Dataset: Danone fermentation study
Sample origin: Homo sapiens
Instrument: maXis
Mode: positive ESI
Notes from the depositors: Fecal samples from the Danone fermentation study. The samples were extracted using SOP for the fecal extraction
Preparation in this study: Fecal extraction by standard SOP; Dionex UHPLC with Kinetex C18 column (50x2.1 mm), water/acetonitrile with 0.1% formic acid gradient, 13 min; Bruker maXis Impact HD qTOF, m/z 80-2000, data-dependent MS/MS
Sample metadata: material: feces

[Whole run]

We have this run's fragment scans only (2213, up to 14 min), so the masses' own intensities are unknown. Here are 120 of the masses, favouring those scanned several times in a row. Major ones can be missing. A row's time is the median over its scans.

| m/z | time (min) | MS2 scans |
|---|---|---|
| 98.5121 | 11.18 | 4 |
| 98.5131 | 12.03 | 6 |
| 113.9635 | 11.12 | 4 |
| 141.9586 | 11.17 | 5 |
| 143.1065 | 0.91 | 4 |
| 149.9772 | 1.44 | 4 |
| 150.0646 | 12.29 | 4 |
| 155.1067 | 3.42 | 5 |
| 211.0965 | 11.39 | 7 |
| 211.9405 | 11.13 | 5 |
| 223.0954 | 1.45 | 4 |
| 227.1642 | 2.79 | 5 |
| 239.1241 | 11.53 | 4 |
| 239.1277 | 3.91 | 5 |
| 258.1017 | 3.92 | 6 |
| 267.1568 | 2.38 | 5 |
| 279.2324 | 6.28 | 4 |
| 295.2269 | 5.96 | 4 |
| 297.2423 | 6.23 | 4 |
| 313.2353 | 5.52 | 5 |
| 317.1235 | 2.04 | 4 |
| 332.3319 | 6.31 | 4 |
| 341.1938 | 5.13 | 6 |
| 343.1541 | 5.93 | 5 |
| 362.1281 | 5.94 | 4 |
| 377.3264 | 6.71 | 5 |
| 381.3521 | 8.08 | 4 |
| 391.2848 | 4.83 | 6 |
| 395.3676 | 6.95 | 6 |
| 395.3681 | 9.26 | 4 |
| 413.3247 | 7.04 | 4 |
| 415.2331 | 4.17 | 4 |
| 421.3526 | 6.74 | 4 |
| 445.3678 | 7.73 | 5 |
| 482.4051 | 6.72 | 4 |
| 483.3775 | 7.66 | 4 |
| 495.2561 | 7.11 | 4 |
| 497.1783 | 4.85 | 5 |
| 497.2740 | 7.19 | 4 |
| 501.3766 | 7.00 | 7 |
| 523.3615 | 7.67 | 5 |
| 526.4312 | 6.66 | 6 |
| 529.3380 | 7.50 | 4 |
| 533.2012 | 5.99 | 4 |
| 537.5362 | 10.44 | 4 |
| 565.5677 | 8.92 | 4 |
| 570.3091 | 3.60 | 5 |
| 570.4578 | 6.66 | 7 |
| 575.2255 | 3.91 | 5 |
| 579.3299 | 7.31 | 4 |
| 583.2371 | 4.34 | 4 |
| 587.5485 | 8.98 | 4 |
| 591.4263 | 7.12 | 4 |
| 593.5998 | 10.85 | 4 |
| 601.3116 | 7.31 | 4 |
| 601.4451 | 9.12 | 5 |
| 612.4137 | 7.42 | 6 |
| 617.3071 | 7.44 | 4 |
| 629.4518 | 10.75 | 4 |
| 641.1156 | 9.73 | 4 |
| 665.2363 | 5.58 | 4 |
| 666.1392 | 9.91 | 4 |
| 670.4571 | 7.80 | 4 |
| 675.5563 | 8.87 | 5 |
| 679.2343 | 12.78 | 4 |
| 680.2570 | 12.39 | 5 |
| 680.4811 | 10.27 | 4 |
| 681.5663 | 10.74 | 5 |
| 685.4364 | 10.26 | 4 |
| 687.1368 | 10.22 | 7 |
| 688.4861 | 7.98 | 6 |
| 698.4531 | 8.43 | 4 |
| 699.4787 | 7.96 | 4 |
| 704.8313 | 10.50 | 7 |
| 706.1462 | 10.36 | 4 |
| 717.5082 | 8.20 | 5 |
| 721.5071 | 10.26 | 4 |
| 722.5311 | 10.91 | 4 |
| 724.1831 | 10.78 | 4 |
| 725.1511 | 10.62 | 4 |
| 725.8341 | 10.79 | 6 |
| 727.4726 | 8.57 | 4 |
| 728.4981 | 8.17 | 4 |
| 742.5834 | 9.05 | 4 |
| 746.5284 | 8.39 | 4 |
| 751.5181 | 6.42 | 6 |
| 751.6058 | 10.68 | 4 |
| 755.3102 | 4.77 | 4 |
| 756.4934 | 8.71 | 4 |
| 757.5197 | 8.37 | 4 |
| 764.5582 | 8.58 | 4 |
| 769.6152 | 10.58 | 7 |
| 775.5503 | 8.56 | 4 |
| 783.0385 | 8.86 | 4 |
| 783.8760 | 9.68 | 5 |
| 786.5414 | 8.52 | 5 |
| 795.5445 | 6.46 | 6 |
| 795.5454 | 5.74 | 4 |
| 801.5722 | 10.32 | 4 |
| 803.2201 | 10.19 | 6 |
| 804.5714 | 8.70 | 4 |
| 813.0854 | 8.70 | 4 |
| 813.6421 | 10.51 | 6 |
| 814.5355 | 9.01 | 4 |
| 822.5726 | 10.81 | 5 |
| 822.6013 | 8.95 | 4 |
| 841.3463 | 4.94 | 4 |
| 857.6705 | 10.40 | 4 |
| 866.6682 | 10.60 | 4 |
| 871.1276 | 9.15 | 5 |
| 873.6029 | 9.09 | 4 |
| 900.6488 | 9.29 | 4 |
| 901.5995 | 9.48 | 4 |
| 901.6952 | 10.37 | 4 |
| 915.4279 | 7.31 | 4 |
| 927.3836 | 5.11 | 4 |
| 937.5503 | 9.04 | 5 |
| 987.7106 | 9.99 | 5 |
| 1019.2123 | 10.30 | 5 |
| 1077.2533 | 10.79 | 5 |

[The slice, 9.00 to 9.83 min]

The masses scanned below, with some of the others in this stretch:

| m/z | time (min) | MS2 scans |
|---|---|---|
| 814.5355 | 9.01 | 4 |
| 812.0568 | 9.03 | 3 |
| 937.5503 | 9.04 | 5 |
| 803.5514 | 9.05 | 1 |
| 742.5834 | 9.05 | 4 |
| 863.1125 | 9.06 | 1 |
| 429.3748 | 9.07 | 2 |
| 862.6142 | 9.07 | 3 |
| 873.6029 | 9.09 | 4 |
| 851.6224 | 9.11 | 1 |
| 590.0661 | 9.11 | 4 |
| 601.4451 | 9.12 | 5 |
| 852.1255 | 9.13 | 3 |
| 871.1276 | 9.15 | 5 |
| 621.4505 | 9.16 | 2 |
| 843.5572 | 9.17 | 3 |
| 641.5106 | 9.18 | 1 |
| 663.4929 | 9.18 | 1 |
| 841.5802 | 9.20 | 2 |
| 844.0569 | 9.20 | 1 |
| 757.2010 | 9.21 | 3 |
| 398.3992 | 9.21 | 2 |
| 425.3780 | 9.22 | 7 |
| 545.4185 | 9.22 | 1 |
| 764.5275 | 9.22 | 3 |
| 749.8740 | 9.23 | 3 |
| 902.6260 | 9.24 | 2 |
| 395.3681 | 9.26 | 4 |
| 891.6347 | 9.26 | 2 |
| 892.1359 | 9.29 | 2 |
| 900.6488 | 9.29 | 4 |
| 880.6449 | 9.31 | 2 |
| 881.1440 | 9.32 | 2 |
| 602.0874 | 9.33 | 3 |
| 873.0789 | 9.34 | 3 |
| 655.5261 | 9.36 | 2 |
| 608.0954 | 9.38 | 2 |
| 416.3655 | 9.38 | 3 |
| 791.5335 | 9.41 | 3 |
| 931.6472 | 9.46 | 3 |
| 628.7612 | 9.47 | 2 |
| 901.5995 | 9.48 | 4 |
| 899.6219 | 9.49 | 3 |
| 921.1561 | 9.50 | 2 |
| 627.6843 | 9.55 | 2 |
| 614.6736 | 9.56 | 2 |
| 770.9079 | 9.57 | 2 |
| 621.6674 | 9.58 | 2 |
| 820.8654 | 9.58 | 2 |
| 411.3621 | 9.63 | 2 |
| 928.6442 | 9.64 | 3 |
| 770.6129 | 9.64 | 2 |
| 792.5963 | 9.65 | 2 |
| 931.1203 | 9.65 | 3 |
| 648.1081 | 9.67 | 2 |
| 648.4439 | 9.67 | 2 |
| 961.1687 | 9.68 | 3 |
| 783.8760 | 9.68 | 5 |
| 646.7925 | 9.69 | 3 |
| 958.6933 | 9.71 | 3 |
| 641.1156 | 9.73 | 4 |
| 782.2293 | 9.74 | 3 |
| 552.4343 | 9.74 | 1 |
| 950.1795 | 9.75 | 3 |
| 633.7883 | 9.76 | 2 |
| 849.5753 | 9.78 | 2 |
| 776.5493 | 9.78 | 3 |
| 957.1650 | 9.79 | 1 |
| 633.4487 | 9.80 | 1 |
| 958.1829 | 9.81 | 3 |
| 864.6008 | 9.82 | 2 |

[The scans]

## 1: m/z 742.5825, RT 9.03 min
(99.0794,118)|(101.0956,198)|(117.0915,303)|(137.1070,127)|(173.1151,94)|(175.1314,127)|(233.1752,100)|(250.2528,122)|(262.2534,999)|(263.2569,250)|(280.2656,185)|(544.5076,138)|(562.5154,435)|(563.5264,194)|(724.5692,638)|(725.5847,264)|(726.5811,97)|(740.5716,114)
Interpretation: Ion C42H80NO9+, likely [M+H]+ of C42H79NO9; structure open. Likely class: Sphingolipids.
Fragment ions:
- m/z 99.0794 C6H11O+
- m/z 101.0956 C6H13O+
- m/z 117.0915 C6H13O2+
- m/z 233.1752 C12H25O4+
- m/z 250.2528 C17H32N+
- m/z 262.2534 C18H32N+
- m/z 544.5076 C36H66NO2+
- m/z 562.5154 C36H68NO3+
- m/z 724.5692 C42H78NO8+ (H2O lost)

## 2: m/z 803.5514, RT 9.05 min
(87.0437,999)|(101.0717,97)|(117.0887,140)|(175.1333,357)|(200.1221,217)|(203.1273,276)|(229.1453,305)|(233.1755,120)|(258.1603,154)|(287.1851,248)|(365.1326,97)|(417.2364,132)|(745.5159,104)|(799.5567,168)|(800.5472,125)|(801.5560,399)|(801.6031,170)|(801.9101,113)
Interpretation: Small ions: 101.0717 C4H9N2O+, 87.0437 C4H7O2+. Formula: undetermined. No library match.

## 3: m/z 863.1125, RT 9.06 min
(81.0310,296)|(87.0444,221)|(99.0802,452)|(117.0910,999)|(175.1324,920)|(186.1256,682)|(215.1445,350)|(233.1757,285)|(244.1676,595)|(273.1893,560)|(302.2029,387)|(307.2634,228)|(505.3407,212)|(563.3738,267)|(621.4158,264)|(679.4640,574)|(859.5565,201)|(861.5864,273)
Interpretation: Small ions: 117.0910 C6H13O2+, 87.0444 C4H7O2+. Formula: undetermined. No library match.

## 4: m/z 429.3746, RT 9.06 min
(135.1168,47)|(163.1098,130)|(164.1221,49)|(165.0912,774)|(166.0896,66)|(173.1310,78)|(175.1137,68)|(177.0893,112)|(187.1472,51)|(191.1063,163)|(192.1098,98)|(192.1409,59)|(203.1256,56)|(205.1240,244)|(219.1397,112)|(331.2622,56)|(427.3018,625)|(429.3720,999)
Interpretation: The ion is C29H49O2+. This scan alone may not settle the call.

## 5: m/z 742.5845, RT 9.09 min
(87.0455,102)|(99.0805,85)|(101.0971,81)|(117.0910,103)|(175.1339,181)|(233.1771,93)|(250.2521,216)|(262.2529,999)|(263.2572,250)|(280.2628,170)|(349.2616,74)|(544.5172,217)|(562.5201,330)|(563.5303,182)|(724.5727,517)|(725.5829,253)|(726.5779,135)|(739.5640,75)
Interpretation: Ion C42H80NO9+, likely [M+H]+ of C42H79NO9; structure open. Likely class: Sphingolipids.
Fragment ions:
- m/z 99.0805 C6H11O+
- m/z 117.0910 C6H13O2+
- m/z 250.2521 C17H32N+
- m/z 262.2529 C18H32N+
- m/z 280.2628 C18H34NO+
- m/z 562.5201 C36H68NO3+
- m/z 724.5727 C42H78NO8+ (H2O lost)
- m/z 725.5829 C42H79NO8+•

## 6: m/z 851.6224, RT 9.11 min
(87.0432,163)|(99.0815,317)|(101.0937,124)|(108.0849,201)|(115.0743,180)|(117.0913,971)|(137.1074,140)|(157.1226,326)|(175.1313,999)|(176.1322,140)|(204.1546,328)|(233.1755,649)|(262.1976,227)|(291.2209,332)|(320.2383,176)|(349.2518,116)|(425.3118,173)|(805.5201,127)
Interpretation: Small ions: 157.1226 C9H17O2+, 137.1074 C8H13N2+, 117.0913 C6H13O2+, 87.0432 C4H7O2+. Formula: undetermined. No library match.

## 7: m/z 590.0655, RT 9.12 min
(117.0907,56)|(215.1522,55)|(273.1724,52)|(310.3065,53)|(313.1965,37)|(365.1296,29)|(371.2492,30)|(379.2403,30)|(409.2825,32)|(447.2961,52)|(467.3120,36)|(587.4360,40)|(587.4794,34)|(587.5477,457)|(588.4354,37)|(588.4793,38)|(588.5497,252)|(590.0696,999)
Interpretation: Likely inorganic or metal-containing ion. This scan alone may not settle the call.

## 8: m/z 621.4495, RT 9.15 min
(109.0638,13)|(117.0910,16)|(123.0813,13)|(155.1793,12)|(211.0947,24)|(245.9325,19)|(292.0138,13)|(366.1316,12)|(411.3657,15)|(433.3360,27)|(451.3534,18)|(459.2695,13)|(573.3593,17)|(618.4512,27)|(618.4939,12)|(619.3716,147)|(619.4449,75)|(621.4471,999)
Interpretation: Ion formula probably C38H62NaO5+. This ion alone may not settle the call.

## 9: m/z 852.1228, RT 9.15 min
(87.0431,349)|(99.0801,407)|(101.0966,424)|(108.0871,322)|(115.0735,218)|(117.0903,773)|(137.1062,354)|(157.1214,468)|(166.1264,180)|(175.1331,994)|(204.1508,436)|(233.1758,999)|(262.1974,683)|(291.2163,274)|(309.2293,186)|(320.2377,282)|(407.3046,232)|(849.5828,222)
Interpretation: Small ions: 137.1062 C8H13N2+, 101.0966 C6H13O+, 87.0431 C4H7O2+. Formula: undetermined. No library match.

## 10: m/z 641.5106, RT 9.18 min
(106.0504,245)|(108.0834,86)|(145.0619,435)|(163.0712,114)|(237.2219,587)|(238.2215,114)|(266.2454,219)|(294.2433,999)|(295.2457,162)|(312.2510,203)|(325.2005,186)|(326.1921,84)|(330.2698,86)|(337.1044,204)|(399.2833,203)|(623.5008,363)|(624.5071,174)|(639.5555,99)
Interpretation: Ion C36H69N2O7+, likely [M+H]+ of C36H68N2O7; structure open.
Fragment ions:
- m/z 106.0504 C3H8NO3+
- m/z 163.0712 C5H11N2O4+
- m/z 237.2219 C16H29O+
- m/z 294.2433 C18H32NO2+
- m/z 325.2005 C18H29O5+
- m/z 399.2833 C21H39N2O5+
- m/z 623.5008 C36H67N2O6+ (H2O lost)
Possible structures for C36H68N2O7 [M+H]+ (probability):
- Topostin D (D640), CCCCCCCCCCCCCC(CC(=O)NCC(=O)NC(CO)C(=O)O)OC(=O)CCCCCCCCCCCC(C)C, p=0.14
- CC(C)CCCCCCCCCCCC(=O)OC(CCCCCCCCCCC(C)C)CC(=O)NCC(=O)NC(CO)C(=O)O, p=0.14
- NAGlySer 15:0/16:0, CCCCCCCCCCCCCCC(=O)OC(CCCCCCCC)CCCCCCC(=O)NCC(=O)NC(CO)C(=O)O, p=0.04
- not listed, p=0.68

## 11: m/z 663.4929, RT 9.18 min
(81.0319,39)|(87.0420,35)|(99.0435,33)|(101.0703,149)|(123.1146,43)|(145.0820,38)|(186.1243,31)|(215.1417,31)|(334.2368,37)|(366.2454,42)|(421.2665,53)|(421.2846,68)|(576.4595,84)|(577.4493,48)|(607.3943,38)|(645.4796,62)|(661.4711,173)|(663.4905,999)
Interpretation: Comes out with scan 10, and together they fit one molecule, C36H68N2O7, as [M+H]+ there and [M+Na]+ here. That would make the ion C36H68N2NaO7+.

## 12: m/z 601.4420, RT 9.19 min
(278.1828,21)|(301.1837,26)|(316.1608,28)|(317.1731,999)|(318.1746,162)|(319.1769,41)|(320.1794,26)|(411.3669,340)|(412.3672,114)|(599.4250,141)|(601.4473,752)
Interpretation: Ion formula probably C37H61O6+. This scan alone may not settle the call.
Fragment ions:
- m/z 317.1731 C19H25O4+
- m/z 412.3672 C29H48O+•
- m/z 601.4473 precursor

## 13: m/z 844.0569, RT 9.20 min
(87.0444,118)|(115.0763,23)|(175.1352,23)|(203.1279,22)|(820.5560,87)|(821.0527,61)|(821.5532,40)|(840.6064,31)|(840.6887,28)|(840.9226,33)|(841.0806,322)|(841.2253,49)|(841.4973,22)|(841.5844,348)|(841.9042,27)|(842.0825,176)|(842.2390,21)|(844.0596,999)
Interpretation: Small ions: 87.0444 C4H7O2+. Formula: undetermined. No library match.

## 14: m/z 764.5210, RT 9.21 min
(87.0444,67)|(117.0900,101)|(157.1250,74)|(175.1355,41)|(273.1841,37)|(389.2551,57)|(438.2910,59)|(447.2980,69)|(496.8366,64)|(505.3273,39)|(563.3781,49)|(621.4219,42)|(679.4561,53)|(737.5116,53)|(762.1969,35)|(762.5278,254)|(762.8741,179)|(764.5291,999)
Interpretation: Precursor loses HCN to 737.5116. Small ions: 87.0444 C4H7O2+. Formula: undetermined. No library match.

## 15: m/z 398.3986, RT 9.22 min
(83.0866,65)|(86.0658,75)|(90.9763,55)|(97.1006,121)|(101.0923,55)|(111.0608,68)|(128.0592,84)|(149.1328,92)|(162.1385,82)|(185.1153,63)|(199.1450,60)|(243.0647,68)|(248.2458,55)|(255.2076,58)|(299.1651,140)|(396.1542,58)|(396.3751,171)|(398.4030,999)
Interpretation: Small ions: 149.1328 C11H17+, 97.1006 C7H13+. Formula: undetermined. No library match.

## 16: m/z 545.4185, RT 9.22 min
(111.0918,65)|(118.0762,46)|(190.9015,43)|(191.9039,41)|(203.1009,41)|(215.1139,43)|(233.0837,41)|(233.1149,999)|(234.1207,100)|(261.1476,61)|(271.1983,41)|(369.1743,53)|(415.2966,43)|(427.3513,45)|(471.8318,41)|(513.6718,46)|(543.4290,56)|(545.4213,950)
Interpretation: Ion formula probably C34H57O5+. This scan alone may not settle the call.

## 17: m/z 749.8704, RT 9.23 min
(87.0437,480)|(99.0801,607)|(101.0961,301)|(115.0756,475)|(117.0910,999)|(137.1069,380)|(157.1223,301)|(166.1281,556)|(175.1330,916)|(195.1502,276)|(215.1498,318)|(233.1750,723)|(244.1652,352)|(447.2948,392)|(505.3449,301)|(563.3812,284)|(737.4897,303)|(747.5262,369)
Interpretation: Small ions: 157.1223 C9H17O2+, 137.1069 C8H13N2+, 117.0910 C6H13O2+, 115.0756 C6H11O2+, 101.0961 C6H13O+, 87.0437 C4H7O2+. Formula: undetermined. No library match.

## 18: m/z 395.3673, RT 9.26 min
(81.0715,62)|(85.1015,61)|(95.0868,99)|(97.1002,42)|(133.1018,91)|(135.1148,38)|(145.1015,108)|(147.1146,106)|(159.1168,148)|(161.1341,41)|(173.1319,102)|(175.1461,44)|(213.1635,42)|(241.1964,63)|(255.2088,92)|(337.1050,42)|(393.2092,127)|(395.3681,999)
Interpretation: Ion formula probably C29H47+.

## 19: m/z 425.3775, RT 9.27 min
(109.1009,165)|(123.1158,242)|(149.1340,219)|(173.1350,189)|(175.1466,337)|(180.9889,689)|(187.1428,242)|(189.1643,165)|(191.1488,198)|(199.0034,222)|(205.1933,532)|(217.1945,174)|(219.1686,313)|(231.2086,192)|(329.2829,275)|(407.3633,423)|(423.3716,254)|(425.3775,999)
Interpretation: The ion is C30H49O+. Much of the strong signal is not assigned to this ion.

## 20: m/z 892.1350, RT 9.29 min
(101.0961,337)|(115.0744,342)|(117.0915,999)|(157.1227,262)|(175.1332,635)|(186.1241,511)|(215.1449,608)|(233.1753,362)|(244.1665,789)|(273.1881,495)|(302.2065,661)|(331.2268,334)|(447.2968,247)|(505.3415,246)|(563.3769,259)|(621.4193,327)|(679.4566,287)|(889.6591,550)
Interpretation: Small ions: 157.1227 C9H17O2+, 117.0915 C6H13O2+, 101.0961 C6H13O+. Formula: undetermined. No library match.

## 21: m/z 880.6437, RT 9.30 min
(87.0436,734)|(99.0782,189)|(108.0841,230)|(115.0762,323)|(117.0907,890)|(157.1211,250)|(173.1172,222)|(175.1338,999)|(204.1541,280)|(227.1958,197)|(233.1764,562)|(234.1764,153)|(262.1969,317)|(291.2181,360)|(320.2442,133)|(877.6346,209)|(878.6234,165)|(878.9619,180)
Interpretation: Small ions: 173.1172 C9H17O3+, 87.0436 C4H7O2+. Formula: undetermined. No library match.

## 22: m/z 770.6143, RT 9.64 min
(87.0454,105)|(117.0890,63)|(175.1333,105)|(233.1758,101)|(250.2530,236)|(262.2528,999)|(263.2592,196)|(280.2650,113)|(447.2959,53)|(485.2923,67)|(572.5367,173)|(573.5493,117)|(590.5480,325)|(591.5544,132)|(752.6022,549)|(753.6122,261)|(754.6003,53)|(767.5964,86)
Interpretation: Ion C44H84NO9+, likely [M+H]+ of C44H83NO9; structure open. Likely class: Sphingolipids.
Fragment ions:
- m/z 175.1333 C9H19O3+
- m/z 233.1758 C15H23NO+•
- m/z 250.2530 C17H32N+
- m/z 262.2528 C18H32N+
- m/z 447.2959 C23H43O8+
- m/z 573.5493 C38H71NO2+•
- m/z 590.5480 C38H72NO3+
- m/z 752.6022 C44H82NO8+ (H2O lost)
- m/z 753.6122 C44H83NO8+•

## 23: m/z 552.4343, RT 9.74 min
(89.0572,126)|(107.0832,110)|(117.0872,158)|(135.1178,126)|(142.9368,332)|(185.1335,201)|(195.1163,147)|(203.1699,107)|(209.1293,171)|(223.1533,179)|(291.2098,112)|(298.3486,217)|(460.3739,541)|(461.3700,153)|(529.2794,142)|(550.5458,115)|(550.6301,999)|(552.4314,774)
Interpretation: Precursor loses C3H9NO2 to 461.3700. Formula: undetermined. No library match.

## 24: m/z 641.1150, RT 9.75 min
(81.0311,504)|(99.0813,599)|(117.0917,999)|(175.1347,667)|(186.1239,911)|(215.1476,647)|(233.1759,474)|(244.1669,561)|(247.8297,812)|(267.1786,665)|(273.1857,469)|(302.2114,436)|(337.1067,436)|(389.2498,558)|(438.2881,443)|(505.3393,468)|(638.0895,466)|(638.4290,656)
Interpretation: Ion formula probably C30H25O16+. This scan alone may not settle the call. Much of the strong signal is not assigned to this ion.

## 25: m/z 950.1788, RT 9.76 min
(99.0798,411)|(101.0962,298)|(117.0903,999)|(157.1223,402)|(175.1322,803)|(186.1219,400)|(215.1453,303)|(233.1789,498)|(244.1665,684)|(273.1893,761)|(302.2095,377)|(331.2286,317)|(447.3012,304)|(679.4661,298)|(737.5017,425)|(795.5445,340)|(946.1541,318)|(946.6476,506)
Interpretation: Small ions: 157.1223 C9H17O2+, 101.0962 C6H13O+. Formula: undetermined. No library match.

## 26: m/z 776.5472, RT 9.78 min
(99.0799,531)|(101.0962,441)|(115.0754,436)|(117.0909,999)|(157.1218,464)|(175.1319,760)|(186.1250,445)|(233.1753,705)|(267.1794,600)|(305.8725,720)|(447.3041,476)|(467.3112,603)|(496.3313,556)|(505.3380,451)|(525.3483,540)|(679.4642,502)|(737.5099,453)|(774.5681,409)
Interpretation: Small ions: 117.0909 C6H13O2+, 115.0754 C6H11O2+, 101.0962 C6H13O+. Formula: undetermined. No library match.

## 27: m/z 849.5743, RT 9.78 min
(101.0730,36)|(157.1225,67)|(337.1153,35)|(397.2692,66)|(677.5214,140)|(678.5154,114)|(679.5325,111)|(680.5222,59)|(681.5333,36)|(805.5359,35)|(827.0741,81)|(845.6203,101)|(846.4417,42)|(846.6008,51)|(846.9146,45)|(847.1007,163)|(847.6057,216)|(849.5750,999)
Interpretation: Small ions: 157.1225 C9H17O2+. Formula: undetermined. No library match.

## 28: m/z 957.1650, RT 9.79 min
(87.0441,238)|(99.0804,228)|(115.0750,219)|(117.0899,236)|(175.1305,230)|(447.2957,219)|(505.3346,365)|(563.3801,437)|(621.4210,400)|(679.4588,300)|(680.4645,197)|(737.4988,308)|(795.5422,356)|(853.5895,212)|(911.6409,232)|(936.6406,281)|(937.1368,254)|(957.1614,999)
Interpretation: Small ions: 87.0441 C4H7O2+. Formula: undetermined. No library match.

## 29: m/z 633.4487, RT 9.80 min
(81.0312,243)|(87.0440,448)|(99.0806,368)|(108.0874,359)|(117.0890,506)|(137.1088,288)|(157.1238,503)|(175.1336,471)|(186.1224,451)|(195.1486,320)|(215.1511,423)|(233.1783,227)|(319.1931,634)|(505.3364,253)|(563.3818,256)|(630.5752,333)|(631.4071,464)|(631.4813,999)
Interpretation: Small ions: 99.0806 C6H11O+, 87.0440 C4H7O2+. Formula: undetermined. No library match.

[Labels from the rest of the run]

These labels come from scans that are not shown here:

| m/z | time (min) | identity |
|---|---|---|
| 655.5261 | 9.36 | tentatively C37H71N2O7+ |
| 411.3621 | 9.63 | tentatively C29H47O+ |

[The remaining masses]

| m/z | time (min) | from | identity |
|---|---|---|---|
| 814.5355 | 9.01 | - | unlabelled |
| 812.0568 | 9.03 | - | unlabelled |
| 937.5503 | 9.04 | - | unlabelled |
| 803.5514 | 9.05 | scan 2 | unlabelled |
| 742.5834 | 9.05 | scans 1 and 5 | probably C42H79NO9 [M+H]+ |
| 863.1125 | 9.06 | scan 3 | unlabelled |
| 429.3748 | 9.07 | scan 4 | probably C29H49O2+ |
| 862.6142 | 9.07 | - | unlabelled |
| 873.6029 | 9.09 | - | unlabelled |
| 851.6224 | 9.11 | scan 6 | unlabelled |
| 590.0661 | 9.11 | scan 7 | probably an inorganic or metal-containing ion |
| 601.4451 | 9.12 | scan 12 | tentatively C37H61O6+ |
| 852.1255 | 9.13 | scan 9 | unlabelled |
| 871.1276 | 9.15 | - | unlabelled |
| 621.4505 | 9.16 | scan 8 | tentatively C38H62NaO5+ |
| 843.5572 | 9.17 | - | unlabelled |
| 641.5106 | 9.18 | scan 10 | probably C36H68N2O7 [M+H]+ |
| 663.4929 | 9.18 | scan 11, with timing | probably [M+Na]+ of the molecule that gives 641.5106 (C36H68N2O7) |
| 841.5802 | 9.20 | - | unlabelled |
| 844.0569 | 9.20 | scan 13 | unlabelled |
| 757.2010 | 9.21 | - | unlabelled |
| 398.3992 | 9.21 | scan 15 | unlabelled |
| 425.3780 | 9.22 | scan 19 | probably C30H49O+ (the spectrum may be mixed) |
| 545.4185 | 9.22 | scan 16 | tentatively C34H57O5+ |
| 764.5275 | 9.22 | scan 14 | unlabelled |
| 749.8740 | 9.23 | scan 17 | unlabelled |
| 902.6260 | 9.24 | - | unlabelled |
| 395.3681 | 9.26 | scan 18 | tentatively C29H47+ |
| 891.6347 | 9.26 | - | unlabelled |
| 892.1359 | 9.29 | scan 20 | unlabelled |
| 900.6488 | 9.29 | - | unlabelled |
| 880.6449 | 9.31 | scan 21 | unlabelled |
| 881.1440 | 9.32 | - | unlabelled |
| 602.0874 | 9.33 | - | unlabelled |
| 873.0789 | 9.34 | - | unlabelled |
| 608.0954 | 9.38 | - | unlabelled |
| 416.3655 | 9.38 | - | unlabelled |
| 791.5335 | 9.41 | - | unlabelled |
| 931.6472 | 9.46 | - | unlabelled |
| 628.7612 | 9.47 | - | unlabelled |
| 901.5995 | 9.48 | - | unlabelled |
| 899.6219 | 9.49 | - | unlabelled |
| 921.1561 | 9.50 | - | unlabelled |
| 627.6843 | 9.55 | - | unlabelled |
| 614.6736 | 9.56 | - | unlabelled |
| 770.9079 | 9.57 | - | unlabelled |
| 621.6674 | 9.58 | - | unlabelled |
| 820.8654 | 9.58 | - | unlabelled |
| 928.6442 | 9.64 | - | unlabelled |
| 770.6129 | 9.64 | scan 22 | probably C44H83NO9 [M+H]+ |
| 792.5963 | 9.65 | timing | probably [M+Na]+ of the molecule that gives 770.6129 (C44H83NO9) |
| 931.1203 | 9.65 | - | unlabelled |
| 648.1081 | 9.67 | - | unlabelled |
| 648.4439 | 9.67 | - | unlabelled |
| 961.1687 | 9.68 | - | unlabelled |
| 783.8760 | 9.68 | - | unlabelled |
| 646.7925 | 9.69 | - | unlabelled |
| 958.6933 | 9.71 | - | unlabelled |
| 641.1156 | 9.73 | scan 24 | tentatively C30H25O16+ (the spectrum may be mixed) |
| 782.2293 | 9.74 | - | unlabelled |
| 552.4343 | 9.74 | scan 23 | unlabelled |
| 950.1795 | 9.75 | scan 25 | unlabelled |
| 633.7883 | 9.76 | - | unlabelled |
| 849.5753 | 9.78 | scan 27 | unlabelled |
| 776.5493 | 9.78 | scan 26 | unlabelled |
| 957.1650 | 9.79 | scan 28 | unlabelled |
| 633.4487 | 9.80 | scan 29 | unlabelled |
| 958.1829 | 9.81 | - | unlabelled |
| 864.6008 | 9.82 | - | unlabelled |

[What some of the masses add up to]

- At 9.18 min, 2 masses probably come from one molecule, C36H68N2O7: 641.5106 [M+H]+ and 663.4929 [M+Na]+.
- At 9.64 min, 2 masses probably come from one molecule, C44H83NO9: 770.6129 [M+H]+ and 792.5963 [M+Na]+.